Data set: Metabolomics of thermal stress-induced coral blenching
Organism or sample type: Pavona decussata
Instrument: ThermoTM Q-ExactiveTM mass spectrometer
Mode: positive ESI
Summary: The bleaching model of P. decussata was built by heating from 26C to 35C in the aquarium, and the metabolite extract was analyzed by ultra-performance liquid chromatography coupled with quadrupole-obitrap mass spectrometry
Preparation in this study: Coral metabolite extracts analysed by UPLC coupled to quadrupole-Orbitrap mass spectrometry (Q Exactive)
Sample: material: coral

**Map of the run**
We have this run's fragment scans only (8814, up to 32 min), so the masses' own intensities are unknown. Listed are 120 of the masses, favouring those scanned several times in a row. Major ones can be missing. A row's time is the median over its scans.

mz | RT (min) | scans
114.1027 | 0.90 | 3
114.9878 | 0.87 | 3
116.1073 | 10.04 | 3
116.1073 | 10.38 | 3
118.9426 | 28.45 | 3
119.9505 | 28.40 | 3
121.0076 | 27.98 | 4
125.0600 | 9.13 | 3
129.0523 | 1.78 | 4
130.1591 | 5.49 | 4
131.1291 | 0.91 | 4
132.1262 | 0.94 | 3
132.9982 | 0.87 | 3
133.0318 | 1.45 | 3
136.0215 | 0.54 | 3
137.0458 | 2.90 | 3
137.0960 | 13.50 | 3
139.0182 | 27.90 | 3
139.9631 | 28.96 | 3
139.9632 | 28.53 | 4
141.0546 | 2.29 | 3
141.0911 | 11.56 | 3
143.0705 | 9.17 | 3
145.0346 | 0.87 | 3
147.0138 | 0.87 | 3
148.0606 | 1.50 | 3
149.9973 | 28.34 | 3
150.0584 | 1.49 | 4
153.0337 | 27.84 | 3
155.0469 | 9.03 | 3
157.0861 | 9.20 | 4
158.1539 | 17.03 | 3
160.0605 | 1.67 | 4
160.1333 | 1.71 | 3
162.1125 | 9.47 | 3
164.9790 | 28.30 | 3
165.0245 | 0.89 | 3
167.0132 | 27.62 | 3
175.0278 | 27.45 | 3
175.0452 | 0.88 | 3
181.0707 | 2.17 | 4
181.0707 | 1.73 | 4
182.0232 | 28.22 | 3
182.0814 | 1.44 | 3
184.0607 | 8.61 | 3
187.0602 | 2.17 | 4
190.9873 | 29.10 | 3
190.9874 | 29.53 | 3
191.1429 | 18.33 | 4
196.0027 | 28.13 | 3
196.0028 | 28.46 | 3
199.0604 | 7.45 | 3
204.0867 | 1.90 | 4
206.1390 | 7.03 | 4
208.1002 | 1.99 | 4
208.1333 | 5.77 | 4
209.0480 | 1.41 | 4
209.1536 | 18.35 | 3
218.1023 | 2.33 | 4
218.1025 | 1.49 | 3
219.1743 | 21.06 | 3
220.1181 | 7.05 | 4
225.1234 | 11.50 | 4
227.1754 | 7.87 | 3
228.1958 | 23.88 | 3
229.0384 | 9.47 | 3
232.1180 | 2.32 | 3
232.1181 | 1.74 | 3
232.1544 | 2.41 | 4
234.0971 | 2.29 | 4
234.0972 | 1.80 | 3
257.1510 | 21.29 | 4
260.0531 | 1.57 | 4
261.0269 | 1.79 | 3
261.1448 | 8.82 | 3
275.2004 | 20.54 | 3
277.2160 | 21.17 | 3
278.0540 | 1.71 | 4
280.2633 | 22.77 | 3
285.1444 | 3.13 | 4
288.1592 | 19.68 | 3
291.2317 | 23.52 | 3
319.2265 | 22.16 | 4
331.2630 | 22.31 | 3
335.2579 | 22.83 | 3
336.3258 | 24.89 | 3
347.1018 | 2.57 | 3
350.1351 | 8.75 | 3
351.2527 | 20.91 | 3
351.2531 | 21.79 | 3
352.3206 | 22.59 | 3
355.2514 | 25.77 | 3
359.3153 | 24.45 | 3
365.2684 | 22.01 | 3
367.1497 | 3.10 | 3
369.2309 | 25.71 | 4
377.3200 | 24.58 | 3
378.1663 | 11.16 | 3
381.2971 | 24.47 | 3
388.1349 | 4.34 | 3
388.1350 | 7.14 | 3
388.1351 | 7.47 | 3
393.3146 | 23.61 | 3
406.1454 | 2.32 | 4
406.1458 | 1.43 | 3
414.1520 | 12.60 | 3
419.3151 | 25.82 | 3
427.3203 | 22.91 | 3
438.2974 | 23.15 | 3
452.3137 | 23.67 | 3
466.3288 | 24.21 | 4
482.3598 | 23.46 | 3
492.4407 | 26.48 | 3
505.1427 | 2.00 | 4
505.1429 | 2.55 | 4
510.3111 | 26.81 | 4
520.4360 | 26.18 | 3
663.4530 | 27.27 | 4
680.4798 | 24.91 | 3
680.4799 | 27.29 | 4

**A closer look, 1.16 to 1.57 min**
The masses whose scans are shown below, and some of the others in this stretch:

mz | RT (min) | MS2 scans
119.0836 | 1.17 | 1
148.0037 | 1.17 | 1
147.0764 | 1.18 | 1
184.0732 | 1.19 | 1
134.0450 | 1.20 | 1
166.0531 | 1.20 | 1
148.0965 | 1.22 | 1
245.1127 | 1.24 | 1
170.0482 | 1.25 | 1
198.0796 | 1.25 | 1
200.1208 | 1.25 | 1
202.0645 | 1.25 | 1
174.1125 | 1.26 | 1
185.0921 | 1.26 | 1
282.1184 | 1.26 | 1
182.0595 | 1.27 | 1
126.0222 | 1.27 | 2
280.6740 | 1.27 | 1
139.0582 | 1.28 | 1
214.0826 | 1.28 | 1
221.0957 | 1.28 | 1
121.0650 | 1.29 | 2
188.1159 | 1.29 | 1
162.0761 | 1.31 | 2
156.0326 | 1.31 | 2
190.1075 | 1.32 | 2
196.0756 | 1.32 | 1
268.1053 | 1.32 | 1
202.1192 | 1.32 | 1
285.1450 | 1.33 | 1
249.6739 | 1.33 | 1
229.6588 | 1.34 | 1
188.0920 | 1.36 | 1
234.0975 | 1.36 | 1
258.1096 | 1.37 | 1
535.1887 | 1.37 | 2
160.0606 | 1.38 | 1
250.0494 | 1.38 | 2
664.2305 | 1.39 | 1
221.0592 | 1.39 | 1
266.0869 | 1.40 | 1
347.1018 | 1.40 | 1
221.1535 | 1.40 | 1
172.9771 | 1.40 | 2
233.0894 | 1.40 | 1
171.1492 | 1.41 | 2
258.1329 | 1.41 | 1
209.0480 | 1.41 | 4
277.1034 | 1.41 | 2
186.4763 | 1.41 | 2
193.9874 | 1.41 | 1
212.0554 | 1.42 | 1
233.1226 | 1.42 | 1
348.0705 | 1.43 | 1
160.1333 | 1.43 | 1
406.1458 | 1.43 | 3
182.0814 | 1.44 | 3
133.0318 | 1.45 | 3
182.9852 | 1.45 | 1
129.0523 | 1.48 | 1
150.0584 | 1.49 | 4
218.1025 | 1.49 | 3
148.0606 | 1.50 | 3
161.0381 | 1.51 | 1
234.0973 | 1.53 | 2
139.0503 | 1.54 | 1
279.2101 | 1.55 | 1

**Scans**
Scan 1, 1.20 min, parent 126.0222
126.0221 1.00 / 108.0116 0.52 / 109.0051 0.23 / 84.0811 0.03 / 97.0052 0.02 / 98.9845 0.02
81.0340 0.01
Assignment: Probably not a sample metabolite as such: calcium adduct ion, CaC4H8NO+.

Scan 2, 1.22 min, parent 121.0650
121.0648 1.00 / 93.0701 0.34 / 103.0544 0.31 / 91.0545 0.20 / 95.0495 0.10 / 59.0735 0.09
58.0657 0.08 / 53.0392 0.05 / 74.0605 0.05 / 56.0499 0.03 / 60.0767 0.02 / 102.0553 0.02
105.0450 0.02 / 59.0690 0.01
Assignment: Ion formula C8H9O+; adduct and structure open.
Assigned peaks: 121.0648: C8H9O+ precursor; 103.0544: C8H7+ (H2O lost); 95.0495: C6H7O+ (C2H2 lost); 93.0701: C7H9+ (CO lost); 91.0545: C7H7+ (CH2O lost); 53.0392: C4H5+ (C4H4O lost)

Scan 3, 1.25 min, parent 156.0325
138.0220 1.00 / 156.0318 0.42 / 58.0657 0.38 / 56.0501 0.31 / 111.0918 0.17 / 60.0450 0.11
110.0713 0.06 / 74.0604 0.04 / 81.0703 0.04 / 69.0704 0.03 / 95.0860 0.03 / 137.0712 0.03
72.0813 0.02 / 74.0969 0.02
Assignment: Neutral formula C3H9NO4S ([M+H]+); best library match Cysteinolic acid, SMILES NC(CO)CS(=O)(=O)O. (Organic acids and derivatives / Organic sulfonic acids and derivatives).
Assigned peaks: 156.0318: C3H10NO4S+ precursor; 138.0220: C3H8NO3S+ (H2O lost); 74.0604: C3H8NO+ (H2O3S lost); 60.0450: C2H6NO+ (CH4O3S lost); 58.0657: C3H8N+ (H2O4S lost); 56.0501: C3H6N+

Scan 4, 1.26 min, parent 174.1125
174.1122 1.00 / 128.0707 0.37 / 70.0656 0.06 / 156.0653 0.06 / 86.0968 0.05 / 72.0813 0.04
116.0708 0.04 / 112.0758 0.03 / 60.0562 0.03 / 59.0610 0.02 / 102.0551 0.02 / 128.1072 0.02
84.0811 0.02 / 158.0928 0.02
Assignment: Ion C8H16NO3+, likely [M+H]+ of C8H15NO3; structure open.
Assigned peaks: 174.1122: C8H16NO3+ precursor; 128.1072: C7H14NO+ (CH2O2 lost); 128.0707: C6H10NO2+ (C2H6O lost); 116.0708: C5H10NO2+ (C3H6O lost); 112.0758: C6H10NO+ (C2H6O2 lost); 102.0551: C4H8NO2+ (C4H8O lost); 86.0968: C5H12N+ (C3H4O3 lost); 84.0811: C5H10N+ (C3H6O3 lost); 72.0813: C4H10N+; 70.0656: C4H8N+
Chance of each structure for C8H15NO3 [M+H]+: N-acetyl-l-leucine, CC(=O)NC(CC(C)C)C(=O)O (8%); 1-(1-hydroxypropan-2-yl)pyrrolidine-2-carboxylic acid, CC(CO)N1CCCC1C(=O)O (4%); other (88%)

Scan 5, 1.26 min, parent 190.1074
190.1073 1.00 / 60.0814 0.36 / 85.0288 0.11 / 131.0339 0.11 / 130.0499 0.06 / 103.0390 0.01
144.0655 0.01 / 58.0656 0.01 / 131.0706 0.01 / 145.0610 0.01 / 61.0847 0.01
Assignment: Ion formula C8H16NO4+; adduct and structure open.
Assigned peaks: 190.1073: C8H16NO4+ precursor; 131.0339: C5H7O4+ (C3H9N lost); 130.0499: C5H8NO3+ (C3H8O lost); 85.0288: C4H5O2+; 60.0814: C3H10N+

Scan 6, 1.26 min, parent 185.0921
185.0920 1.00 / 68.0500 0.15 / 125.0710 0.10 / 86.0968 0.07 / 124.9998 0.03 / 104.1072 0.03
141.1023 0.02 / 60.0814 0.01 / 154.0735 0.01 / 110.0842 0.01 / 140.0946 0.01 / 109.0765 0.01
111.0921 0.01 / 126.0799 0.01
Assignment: Ion formula C8H13N2O3+; adduct and structure open.
Assigned peaks: 185.0920: C8H13N2O3+ precursor; 141.1023: C7H13N2O+ (CO2 lost); 125.0710: C6H9N2O+ (C2H4O2 lost); 111.0921: C6H11N2+ (C2H2O3 lost); 109.0765: C6H9N2+ (C2H4O3 lost); 86.0968: C5H12N+ (C3HNO3 lost); 68.0500: C4H6N+; 60.0814: C3H10N+
Chance of each structure for C8H12N2O3 [M+H]+: COC(C(=O)[O-])c1cn(C)c[n+]1C (27%); other (73%)

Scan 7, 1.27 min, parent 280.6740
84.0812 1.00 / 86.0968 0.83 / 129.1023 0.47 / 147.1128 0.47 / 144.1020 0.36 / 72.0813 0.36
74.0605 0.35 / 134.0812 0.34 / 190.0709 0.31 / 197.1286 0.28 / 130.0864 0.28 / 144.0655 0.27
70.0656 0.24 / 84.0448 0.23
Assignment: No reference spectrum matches. Formula: undetermined. By mass alone: 74.0605 C3H8NO+, 72.0813 C4H10N+, 70.0656 C4H8N+. Often a marker: 70.0656 (proline immonium); isomers are possible.

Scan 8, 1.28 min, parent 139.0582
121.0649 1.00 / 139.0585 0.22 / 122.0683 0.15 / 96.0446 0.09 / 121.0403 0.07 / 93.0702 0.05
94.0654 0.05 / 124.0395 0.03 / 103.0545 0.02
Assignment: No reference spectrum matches. Formula: undetermined. By mass alone: 93.0702 C7H9+.

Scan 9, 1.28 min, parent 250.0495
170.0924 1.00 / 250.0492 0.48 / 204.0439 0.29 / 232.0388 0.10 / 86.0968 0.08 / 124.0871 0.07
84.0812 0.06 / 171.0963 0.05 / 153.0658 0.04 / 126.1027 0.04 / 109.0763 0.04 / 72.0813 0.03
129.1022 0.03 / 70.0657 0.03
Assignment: Ion C7H12N3O5S+, likely [M+H]+ of C7H11N3O5S; structure open. Class: Carboxylic acids and derivatives.
Assigned peaks: 250.0492: C7H12N3O5S+ precursor; 232.0388: C7H10N3O4S+ (H2O lost); 204.0439: C6H10N3O3S+ (CH2O2 lost); 170.0924: C7H12N3O2+ (SO3 lost); 153.0658: C7H9N2O2+ (H3NO3S lost); 124.0871: C6H10N3+; 86.0968: C5H12N+; 84.0812: C5H10N+
Chance of each structure for C7H11N3O5S [M+H]+: Cn1cnc(CC(NS(=O)(=O)O)C(=O)O)c1 (in silico) (16%); Cn1cncc1CC(NS(=O)(=O)O)C(=O)O (in silico) (5%); other (79%)

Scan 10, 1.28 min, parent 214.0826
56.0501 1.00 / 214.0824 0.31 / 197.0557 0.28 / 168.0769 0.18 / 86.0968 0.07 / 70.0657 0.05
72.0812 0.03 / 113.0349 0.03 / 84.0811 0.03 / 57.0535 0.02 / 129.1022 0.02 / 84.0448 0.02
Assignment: Ion C8H12N3O4+, likely [M+H]+ of C8H11N3O4; structure open. Class: Carboxylic acids and derivatives.
Assigned peaks: 214.0824: C8H12N3O4+ precursor; 197.0557: C8H9N2O4+ (NH3 lost); 168.0769: C7H10N3O2+ (CH2O2 lost); 86.0968: C5H12N+; 70.0657: C4H8N+; 56.0501: C3H6N+

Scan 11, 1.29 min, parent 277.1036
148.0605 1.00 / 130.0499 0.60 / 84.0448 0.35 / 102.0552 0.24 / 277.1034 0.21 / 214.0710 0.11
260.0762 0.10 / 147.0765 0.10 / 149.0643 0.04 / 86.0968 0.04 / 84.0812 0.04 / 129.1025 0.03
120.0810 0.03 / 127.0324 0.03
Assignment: Level 2: .gamma.-Glutamyl-L-glutamic Acid | C10H16N2O7 | [M+H]+ | C(N)(CCC(=O)NC(CCC(=O)O)C(=O)O)C(=O)O.
Assigned peaks: 277.1034: C10H17N2O7+ precursor; 260.0762: C10H14NO7+ (NH3 lost); 214.0710: C9H12NO5+ (CH5NO2 lost); 148.0605: C5H10NO4+ (piece *NC(CCC(=O)O)C(=O)O); 147.0765: C5H11N2O3+ (piece *NC(=O)CCC(N)C(=O)O); 130.0499: C5H8NO3+ (piece *C(=O)CCC(N)C(=O)O); 102.0552: C4H8NO2+ (piece *CCC(N)C(=O)O); 84.0812: C5H10N+; 84.0448: C4H6NO+

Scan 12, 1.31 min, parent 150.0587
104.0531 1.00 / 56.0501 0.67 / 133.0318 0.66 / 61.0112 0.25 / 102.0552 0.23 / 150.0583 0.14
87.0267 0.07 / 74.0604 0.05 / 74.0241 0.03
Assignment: [M+H]+, C5H11NO2S, CSCCC(N)C(=O)O, Methionine [level 2]. Compound class: Organic acids and derivatives > Carboxylic acids and derivatives.
Assigned peaks: 150.0583: C5H12NO2S+ precursor; 133.0318: C5H9O2S+ (NH3 lost); 104.0531: C4H10NS+ (CH2O2 lost); 102.0552: C4H8NO2+ (CH4S lost); 87.0267: C4H7S+ (CH5NO2 lost); 74.0604: C3H8NO+ (C2H4OS lost); 74.0241: C2H4NO2+ (C3H8S lost); 61.0112: C2H5S+ (C3H7NO2 lost); 56.0501: C3H6N+ (C2H6O2S lost)

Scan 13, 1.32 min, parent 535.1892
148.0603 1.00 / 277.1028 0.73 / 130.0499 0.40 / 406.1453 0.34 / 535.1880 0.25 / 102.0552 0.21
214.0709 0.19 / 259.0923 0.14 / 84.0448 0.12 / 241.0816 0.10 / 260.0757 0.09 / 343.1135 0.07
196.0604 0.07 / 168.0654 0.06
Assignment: Ion C20H31N4O13+, likely [M+H]+ of C20H30N4O13; structure open.
Assigned peaks: 535.1880: C20H31N4O13+ precursor; 406.1453: C15H24N3O10+; 343.1135: C14H19N2O8+; 277.1028: C10H17N2O7+; 259.0923: C10H15N2O6+; 241.0816: C10H13N2O5+; 214.0709: C9H12NO5+; 196.0604: C9H10NO4+; 168.0654: C8H10NO3+; 148.0603: C5H10NO4+; 130.0499: C5H8NO3+; 102.0552: C4H8NO2+; 84.0448: C4H6NO+
Chance of each structure for C20H30N4O13 [M+H]+: NC(CCC(=O)NC(CCC(=O)NC(CCC(=O)NC(CCC(=O)O)C(=O)O)C(=O)O)C(=O)O)C(=O)O (in silico) (15%); NC(CCC(=O)NC(CCC(=O)NC(CCC(=O)O)C(=O)NC(CCC(=O)O)C(=O)O)C(=O)O)C(=O)O (14%); NC(CCC(=O)NC(CCC(=O)O)C(=O)NC(CCC(=O)NC(CCC(=O)O)C(=O)O)C(=O)O)C(=O)O (10%); other (61%)

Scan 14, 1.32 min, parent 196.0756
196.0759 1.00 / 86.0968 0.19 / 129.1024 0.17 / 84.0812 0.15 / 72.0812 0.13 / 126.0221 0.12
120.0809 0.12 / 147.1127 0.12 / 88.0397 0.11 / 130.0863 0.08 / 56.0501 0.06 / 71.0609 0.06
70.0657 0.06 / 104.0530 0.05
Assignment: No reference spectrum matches. Formula: undetermined. By mass alone: 120.0809 C8H10N+, 88.0397 C3H6NO2+, 86.0968 C5H12N+, 84.0812 C5H10N+, 72.0812 C4H10N+, 71.0609 C3H7N2+, 70.0657 C4H8N+, 56.0501 C3H6N+. Often a marker: 120.0809 (phenylalanine immonium), 86.0968 (leucine or isoleucine immonium), 84.0812 (lysine or pipecolate immonium); isomers are possible.

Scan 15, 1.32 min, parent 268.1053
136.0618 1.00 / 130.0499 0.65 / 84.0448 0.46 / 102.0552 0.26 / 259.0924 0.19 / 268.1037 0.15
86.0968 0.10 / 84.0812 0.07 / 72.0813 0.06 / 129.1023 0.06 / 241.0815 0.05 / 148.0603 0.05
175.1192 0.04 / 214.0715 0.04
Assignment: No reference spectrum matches. Formula: undetermined. By mass alone: 136.0618 C5H6N5+, 130.0499 C5H8NO3+, 129.1023 C6H13N2O+, 102.0552 C4H8NO2+, 86.0968 C5H12N+, 84.0812 C5H10N+, 84.0448 C4H6NO+, 72.0813 C4H10N+. Often a marker: 136.0618 (protonated adenine), 84.0448 (glutamate or glutamine fragment); isomers are possible.

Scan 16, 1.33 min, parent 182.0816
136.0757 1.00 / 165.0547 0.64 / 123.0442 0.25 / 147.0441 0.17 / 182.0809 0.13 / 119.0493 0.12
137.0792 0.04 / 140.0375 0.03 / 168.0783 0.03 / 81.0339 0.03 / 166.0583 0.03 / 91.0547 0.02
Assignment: Tyrosine, C9H11NO3, [M+H]+, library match (level 2). SMILES OC(=O)C(N)Cc1ccc(O)cc1.
Assigned peaks: 182.0809: C9H12NO3+ precursor; 165.0547: C9H9O3+ (NH3 lost); 147.0441: C9H7O2+ (H2O + NH3 lost); 136.0757: C8H10NO+ (CH2O2 lost); 123.0442: C7H7O2+ (C2H5NO lost); 119.0493: C8H7O+ (CH5NO2 lost); 91.0547: C7H7+ (C2H5NO3 lost)

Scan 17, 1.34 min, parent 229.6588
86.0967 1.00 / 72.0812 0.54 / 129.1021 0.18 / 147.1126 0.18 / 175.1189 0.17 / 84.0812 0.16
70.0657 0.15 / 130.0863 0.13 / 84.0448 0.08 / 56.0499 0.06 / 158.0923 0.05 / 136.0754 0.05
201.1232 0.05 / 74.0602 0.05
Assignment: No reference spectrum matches. Formula: undetermined.

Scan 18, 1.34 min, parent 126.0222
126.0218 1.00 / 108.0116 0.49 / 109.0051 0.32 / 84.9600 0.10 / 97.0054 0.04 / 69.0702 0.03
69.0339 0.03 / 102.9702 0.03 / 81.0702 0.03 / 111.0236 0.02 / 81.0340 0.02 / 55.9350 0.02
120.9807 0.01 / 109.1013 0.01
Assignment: Probably not a sample metabolite as such: calcium adduct ion, CaC4H8NO+.

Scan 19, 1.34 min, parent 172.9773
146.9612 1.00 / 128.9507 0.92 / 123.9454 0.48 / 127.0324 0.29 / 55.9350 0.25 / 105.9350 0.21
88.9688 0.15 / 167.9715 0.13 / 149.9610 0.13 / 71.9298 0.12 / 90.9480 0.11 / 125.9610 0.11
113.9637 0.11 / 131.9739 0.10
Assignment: Reads as inorganic or metal-containing ion.

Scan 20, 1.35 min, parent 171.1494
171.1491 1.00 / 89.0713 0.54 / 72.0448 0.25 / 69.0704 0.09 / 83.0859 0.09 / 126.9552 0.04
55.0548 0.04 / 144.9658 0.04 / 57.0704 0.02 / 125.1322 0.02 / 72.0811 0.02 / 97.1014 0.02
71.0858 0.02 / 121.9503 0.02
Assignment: Ion C9H19N2O+, likely [M+H]+ of C9H18N2O; structure open.
Assigned peaks: 171.1491: C9H19N2O+ precursor; 89.0713: C3H9N2O+ (C6H10 lost); 83.0859: C6H11+ (C3H8N2O lost); 72.0448: C3H6NO+ (C6H13N lost); 69.0704: C5H9+; 57.0704: C4H9+; 55.0548: C4H7+
Chance of each structure for C9H18N2O [M+H]+: 3-Cyclohexyl-1,1-dimethylurea, CN(C)C(=O)NC1CCCCC1 (49%); other (51%)

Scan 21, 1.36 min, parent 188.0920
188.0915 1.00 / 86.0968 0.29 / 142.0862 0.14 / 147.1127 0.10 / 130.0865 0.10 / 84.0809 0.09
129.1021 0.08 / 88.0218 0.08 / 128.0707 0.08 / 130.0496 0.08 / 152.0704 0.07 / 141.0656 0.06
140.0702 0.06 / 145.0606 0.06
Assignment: Ion formula C8H14NO4+; adduct and structure open. Possibly formed in the source.
Assigned peaks: 188.0915: C8H14NO4+ precursor; 152.0704: C8H10NO2+ (2 H2O lost); 142.0862: C7H12NO2+ (CH2O2 lost); 140.0702: C7H10NO2+ (CH4O2 lost); 130.0865: C6H12NO2+ (C2H2O2 lost); 130.0496: C5H8NO3+ (C3H6O lost); 128.0707: C6H10NO2+ (C2H4O2 lost); 86.0968: C5H12N+; 84.0809: C5H10N+

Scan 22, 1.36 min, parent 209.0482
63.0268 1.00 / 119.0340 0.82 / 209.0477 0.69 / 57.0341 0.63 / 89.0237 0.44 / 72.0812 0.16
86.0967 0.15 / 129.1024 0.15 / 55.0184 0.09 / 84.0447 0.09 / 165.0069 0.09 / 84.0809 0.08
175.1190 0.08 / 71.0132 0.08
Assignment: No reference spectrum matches. Formula: undetermined. By mass alone: 119.0340 C4H7O4+, 89.0237 C3H5O3+, 71.0132 C3H3O2+, 57.0341 C3H5O+, 55.0184 C3H3O+.

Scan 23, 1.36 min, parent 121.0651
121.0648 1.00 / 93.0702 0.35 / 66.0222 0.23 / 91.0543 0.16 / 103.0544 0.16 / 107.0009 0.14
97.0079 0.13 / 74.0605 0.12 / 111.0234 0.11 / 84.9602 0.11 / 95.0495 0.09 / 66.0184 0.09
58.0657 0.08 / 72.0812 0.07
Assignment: Ion formula C8H9O+; adduct and structure open.

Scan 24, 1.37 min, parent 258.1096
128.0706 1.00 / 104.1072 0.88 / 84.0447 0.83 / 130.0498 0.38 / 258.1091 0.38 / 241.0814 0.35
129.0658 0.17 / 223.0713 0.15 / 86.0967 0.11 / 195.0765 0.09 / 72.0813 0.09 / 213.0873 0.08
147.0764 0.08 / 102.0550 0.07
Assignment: Ion formula C8H21NO6P+; adduct and structure open.
Assigned peaks: 258.1091: C8H21NO6P+ precursor; 130.0498: C5H8NO3+; 128.0706: C6H10NO2+; 104.1072: C5H14NO+; 102.0550: C4H8NO2+; 86.0967: C5H12N+; 84.0447: C4H6NO+; 72.0813: C4H10N+

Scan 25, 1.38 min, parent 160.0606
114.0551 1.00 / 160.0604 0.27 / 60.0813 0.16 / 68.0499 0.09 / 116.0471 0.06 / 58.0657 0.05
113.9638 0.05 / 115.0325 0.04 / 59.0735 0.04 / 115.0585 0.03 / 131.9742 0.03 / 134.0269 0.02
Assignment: Ion C6H10NO4+, likely [M+H]+ of C6H9NO4; structure open. Class: Carboxylic acids and derivatives.
Assigned peaks: 160.0604: C6H10NO4+ precursor; 114.0551: C5H8NO2+ (CH2O2 lost); 68.0499: C4H6N+ (C2H4O4 lost); 60.0813: C3H10N+ (C3O4 lost); 58.0657: C3H8N+
Chance of each structure for C6H9NO4 [M+H]+: O=C(O)C1CCC(C(=O)O)N1 (35%); CC1(C(=O)O)CC(C(=O)O)N1 (in silico) (7%); other (58%)

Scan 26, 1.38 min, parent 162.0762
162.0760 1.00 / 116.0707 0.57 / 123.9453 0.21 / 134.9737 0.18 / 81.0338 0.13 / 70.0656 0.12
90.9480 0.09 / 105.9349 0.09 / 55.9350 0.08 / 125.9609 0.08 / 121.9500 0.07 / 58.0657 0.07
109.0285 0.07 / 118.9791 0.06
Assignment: Ion C6H12NO4+, likely [M+H]+ of C6H11NO4; structure open.
Assigned peaks: 162.0760: C6H12NO4+ precursor; 116.0707: C5H10NO2+ (CH2O2 lost); 109.0285: C6H5O2+ (2 H2O + NH3 lost); 81.0338: C5H5O+; 70.0656: C4H8N+ (C2H4O4 lost); 58.0657: C3H8N+

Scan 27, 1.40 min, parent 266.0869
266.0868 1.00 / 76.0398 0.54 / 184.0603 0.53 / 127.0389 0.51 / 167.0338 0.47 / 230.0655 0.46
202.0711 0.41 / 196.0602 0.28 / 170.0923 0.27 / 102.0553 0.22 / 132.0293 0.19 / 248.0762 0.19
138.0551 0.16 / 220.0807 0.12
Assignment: Ion C9H16NO8+, likely [M+H]+ of C9H15NO8; structure open. Class: Carboxylic acids and derivatives.
Assigned peaks: 266.0868: C9H16NO8+ precursor; 248.0762: C9H14NO7+ (H2O lost); 230.0655: C9H12NO6+ (2 H2O lost); 202.0711: C8H12NO5+ (CH2O2 + H2O lost); 184.0603: C8H10NO4+; 167.0338: C8H7O4+; 138.0551: C7H8NO2+; 132.0293: C4H6NO4+; 127.0389: C6H7O3+; 102.0553: C4H8NO2+; 76.0398: C2H6NO2+

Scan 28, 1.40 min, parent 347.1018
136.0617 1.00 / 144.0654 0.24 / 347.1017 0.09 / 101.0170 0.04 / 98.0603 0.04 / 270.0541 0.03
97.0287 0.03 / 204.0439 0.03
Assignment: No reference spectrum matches. Formula candidates: C15H16ClN6O2+ 0.24. By mass alone: 144.0654 C6H10NO3+, 136.0617 C5H6N5+. Often a marker: 136.0617 (protonated adenine); isomers are possible.

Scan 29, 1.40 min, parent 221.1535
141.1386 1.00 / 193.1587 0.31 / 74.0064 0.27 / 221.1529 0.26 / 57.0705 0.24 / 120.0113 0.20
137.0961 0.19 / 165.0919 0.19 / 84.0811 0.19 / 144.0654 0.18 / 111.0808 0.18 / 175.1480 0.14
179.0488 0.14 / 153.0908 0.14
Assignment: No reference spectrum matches. Formula: undetermined. Neutral losses: CO to 193.1587, CH2O2 to 175.1480, C4H8 to 165.0919, C5H8 to 153.0908. By mass alone: 165.0919 C10H13O2+, 141.1386 C8H17N2+, 137.0961 C9H13O+, 111.0808 C7H11O+, 84.0811 C5H10N+, 57.0705 C4H9+. Often a marker: 84.0811 (lysine or pipecolate immonium); isomers are possible.

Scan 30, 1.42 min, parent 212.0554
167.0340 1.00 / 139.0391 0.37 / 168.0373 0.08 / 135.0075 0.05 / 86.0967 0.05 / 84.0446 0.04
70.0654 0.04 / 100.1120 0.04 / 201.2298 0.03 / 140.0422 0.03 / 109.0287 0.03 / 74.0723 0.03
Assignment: Ion formula C9H10NO5+; adduct and structure open.
Assigned peaks: 167.0340: C8H7O4+ (CH3NO lost); 139.0391: C7H7O3+ (C2H3NO2 lost); 84.0446: C4H6NO+

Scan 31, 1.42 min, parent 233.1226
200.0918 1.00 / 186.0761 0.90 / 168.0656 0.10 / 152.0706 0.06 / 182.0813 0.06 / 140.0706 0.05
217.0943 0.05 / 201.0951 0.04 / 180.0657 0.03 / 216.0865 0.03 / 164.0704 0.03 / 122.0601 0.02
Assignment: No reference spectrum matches. Formula: undetermined.

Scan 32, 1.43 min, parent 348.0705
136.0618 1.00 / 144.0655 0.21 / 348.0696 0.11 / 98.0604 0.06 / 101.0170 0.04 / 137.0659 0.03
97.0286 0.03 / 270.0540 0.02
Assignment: Likely adenosine 5'-monophosphate, Nc1ncnc2c1ncn2C1OC(COP(=O)(O)O)C(O)C1O (C10H14N5O7P, [M+H]+).
Assigned peaks: 348.0696: C10H15N5O7P+ precursor; 144.0655: C6H10NO3+; 136.0618: C5H6N5+ protonated adenine; 98.0604: C5H8NO+
Chance of each structure for C10H14N5O7P [M+H]+: adenosine 5'-monophosphate, Nc1ncnc2c1ncn2C1OC(COP(=O)(O)O)C(O)C1O (77%); 2'-Adenylic acid, Nc1ncnc2c1ncn2C1OC(CO)C(O)C1OP(=O)(O)O (5%); 3'-AMP, Nc1ncnc2c1ncn2C1OC(CO)C(OP(=O)(O)O)C1O (4%); 7-(5-O-phosphono-ribofuranosyl)-7H-purin-2-amine, N=c1nc2ncn(C3OC(COP(=O)(O)O)C(O)C3O)c2c[nH]1 (3%); other (11%)

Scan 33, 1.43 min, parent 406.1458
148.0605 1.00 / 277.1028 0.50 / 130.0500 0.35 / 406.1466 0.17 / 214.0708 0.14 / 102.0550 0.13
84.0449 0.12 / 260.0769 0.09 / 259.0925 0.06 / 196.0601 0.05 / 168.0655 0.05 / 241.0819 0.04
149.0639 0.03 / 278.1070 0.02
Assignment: Tentatively H-gamma-Glu-gamma-Glu-Glu-OH, NC(CCC(=O)NC(CCC(=O)NC(CCC(=O)O)C(=O)O)C(=O)O)C(=O)O (C15H23N3O10, [M+H]+). Class: Carboxylic acids and derivatives.
Assigned peaks: 406.1466: C15H24N3O10+ precursor; 277.1028: C10H17N2O7+; 260.0769: C10H14NO7+; 259.0925: C10H15N2O6+; 241.0819: C10H13N2O5+; 214.0708: C9H12NO5+; 196.0601: C9H10NO4+; 168.0655: C8H10NO3+; 148.0605: C5H10NO4+; 130.0500: C5H8NO3+; 102.0550: C4H8NO2+; 84.0449: C4H6NO+
Chance of each structure for C15H23N3O10 [M+H]+: H-gamma-Glu-gamma-Glu-Glu-OH, NC(CCC(=O)NC(CCC(=O)NC(CCC(=O)O)C(=O)O)C(=O)O)C(=O)O (56%); H-Glu-Glu-Glu-OH, NC(CCC(=O)O)C(=O)NC(CCC(=O)O)C(=O)NC(CCC(=O)O)C(=O)O (6%); NC(CCC(=O)NC(CCC(=O)O)C(=O)NC(CCC(=O)O)C(=O)O)C(=O)O (5%); NC(CCC(=O)O)C(=O)NC(CCC(=O)NC(CCC(=O)O)C(=O)O)C(=O)O (3%); other (30%)

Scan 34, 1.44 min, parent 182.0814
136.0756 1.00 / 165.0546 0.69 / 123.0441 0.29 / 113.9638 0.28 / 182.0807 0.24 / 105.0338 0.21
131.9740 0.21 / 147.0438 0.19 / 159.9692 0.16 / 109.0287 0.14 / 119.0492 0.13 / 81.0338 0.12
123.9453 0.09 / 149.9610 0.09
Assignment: Likely Tyrosine, NC(Cc1ccc(O)cc1)C(=O)O or a close isomer (C9H11NO3, [M+H]+). Class: Carboxylic acids and derivatives.
Assigned peaks: 182.0807: C9H12NO3+ precursor; 165.0546: C9H9O3+ (NH3 lost); 147.0438: C9H7O2+ (H2O + NH3 lost); 136.0756: C8H10NO+ (CH2O2 lost); 123.0441: C7H7O2+ (C2H5NO lost); 119.0492: C8H7O+ (CH5NO2 lost); 109.0287: C6H5O2+ (C3H7NO lost); 105.0338: C7H5O+ (C2H7NO2 lost); 81.0338: C5H5O+
Chance of each structure for C9H11NO3 [M+H]+: Tyrosine, NC(Cc1ccc(O)cc1)C(=O)O (44%); other (56%)

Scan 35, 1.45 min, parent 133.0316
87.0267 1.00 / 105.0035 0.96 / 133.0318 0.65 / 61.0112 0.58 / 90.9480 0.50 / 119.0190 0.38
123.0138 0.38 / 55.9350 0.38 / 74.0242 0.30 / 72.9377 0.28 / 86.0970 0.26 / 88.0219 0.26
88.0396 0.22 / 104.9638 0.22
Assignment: Comes out with scan 12, and the two masses fit one molecule, C5H11NO2S, as [M+H]+ there and [M+H-NH3]+ here. Without that clue: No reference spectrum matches. Formula: undetermined. Neutral losses: CH2O2 to 87.0267.

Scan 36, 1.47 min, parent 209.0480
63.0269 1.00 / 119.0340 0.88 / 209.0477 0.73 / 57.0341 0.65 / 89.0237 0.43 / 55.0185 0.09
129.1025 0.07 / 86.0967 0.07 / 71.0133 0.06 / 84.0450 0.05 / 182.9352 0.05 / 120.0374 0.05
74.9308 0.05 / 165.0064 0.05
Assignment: Ion formula probably C7H13O5S+.
Assigned peaks: 209.0477: C7H13O5S+ precursor; 119.0340: C4H7O4+ (C3H6OS lost); 89.0237: C3H5O3+; 71.0133: C3H3O2+; 63.0269: C2H7S+; 57.0341: C3H5O+; 55.0185: C3H3O+
Chance of each structure for C7H13O5S [M]+: C[S+](C)CC(C(=O)O)C(O)C(=O)O (in silico) (9%); C[S+](C)CC(O)C(O)C(=O)C(=O)O (in silico) (7%); other (84%)

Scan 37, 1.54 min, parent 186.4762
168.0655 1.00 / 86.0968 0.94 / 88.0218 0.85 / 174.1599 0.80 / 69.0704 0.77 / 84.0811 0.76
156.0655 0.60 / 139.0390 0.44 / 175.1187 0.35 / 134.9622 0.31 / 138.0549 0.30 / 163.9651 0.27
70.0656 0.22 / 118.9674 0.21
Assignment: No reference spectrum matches. Formula: undetermined.

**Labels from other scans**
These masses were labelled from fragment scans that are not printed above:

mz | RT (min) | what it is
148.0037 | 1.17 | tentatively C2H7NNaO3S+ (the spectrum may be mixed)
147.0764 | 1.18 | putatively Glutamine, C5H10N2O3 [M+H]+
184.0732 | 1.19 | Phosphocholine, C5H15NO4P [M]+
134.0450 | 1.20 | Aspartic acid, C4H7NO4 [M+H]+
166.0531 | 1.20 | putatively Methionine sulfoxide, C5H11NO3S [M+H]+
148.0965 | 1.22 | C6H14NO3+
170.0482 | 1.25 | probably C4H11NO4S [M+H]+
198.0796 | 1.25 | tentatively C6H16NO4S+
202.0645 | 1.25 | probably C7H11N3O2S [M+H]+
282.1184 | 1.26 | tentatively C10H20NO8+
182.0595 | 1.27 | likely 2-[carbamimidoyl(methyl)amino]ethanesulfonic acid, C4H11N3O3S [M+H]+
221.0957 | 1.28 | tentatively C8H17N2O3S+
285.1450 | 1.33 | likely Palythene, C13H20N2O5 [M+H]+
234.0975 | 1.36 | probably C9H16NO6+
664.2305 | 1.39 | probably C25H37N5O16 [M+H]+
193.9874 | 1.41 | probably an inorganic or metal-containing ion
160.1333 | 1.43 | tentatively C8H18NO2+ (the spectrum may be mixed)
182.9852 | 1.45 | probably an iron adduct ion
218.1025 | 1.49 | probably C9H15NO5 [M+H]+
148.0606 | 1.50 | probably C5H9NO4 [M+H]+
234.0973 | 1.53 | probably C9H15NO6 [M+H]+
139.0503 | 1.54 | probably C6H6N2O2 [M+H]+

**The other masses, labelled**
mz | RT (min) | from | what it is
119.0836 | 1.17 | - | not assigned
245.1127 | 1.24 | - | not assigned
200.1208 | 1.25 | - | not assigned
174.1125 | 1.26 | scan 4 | probably C8H15NO3 [M+H]+
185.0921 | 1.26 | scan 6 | C8H13N2O3+
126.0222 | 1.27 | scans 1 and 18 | probably a calcium adduct ion
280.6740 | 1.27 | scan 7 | not assigned
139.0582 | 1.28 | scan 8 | not assigned
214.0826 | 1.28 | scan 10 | probably C8H11N3O4 [M+H]+
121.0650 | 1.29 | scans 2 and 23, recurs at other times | C8H9O+ (perhaps background, or a peak's tail)
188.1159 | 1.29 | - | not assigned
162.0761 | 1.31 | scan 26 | probably C6H11NO4 [M+H]+
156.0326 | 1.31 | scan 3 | putatively Cysteinolic acid, C3H9NO4S [M+H]+
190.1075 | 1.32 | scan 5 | C8H16NO4+
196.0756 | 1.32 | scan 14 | not assigned
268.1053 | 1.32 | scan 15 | not assigned
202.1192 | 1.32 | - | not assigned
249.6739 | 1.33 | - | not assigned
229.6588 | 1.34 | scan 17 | not assigned
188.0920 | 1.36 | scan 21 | C8H14NO4+
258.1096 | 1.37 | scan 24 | C8H21NO6P+
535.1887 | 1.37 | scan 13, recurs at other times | probably C20H30N4O13 [M+H]+ (perhaps background, or a peak's tail)
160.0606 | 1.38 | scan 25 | probably C6H9NO4 [M+H]+
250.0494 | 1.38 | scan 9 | probably C7H11N3O5S [M+H]+
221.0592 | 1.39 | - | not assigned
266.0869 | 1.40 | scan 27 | probably C9H15NO8 [M+H]+
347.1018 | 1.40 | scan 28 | not assigned
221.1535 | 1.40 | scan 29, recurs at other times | not assigned (perhaps background, or a peak's tail)
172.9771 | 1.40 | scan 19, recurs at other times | probably an inorganic or metal-containing ion (perhaps background, or a peak's tail)
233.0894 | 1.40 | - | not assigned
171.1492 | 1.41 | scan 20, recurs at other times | probably C9H18N2O [M+H]+ (perhaps background, or a peak's tail)
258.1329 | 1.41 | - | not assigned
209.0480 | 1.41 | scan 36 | tentatively C7H13O5S+
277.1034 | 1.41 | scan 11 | putatively .gamma.-Glutamyl-L-glutamic Acid, C10H16N2O7 [M+H]+
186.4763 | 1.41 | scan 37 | not assigned
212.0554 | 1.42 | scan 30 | C9H10NO5+
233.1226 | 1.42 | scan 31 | not assigned
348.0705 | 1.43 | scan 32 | likely adenosine 5'-monophosphate, C10H14N5O7P [M+H]+
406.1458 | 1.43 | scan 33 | tentatively H-gamma-Glu-gamma-Glu-Glu-OH, C15H23N3O10 [M+H]+
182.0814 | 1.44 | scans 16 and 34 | putatively Tyrosine, C9H11NO3 [M+H]+
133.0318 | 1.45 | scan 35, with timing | probably [M+H-NH3]+ of the molecule that gives 150.0584 (putatively Methionine)
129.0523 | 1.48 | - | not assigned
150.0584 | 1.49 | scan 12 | putatively Methionine, C5H11NO2S [M+H]+
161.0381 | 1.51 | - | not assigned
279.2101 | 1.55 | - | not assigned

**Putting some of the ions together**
- At 1.49 min, 2 masses probably come from one molecule, putatively Methionine (C5H11NO2S): 150.0584 [M+H]+ and 133.0318 [M+H-NH3]+.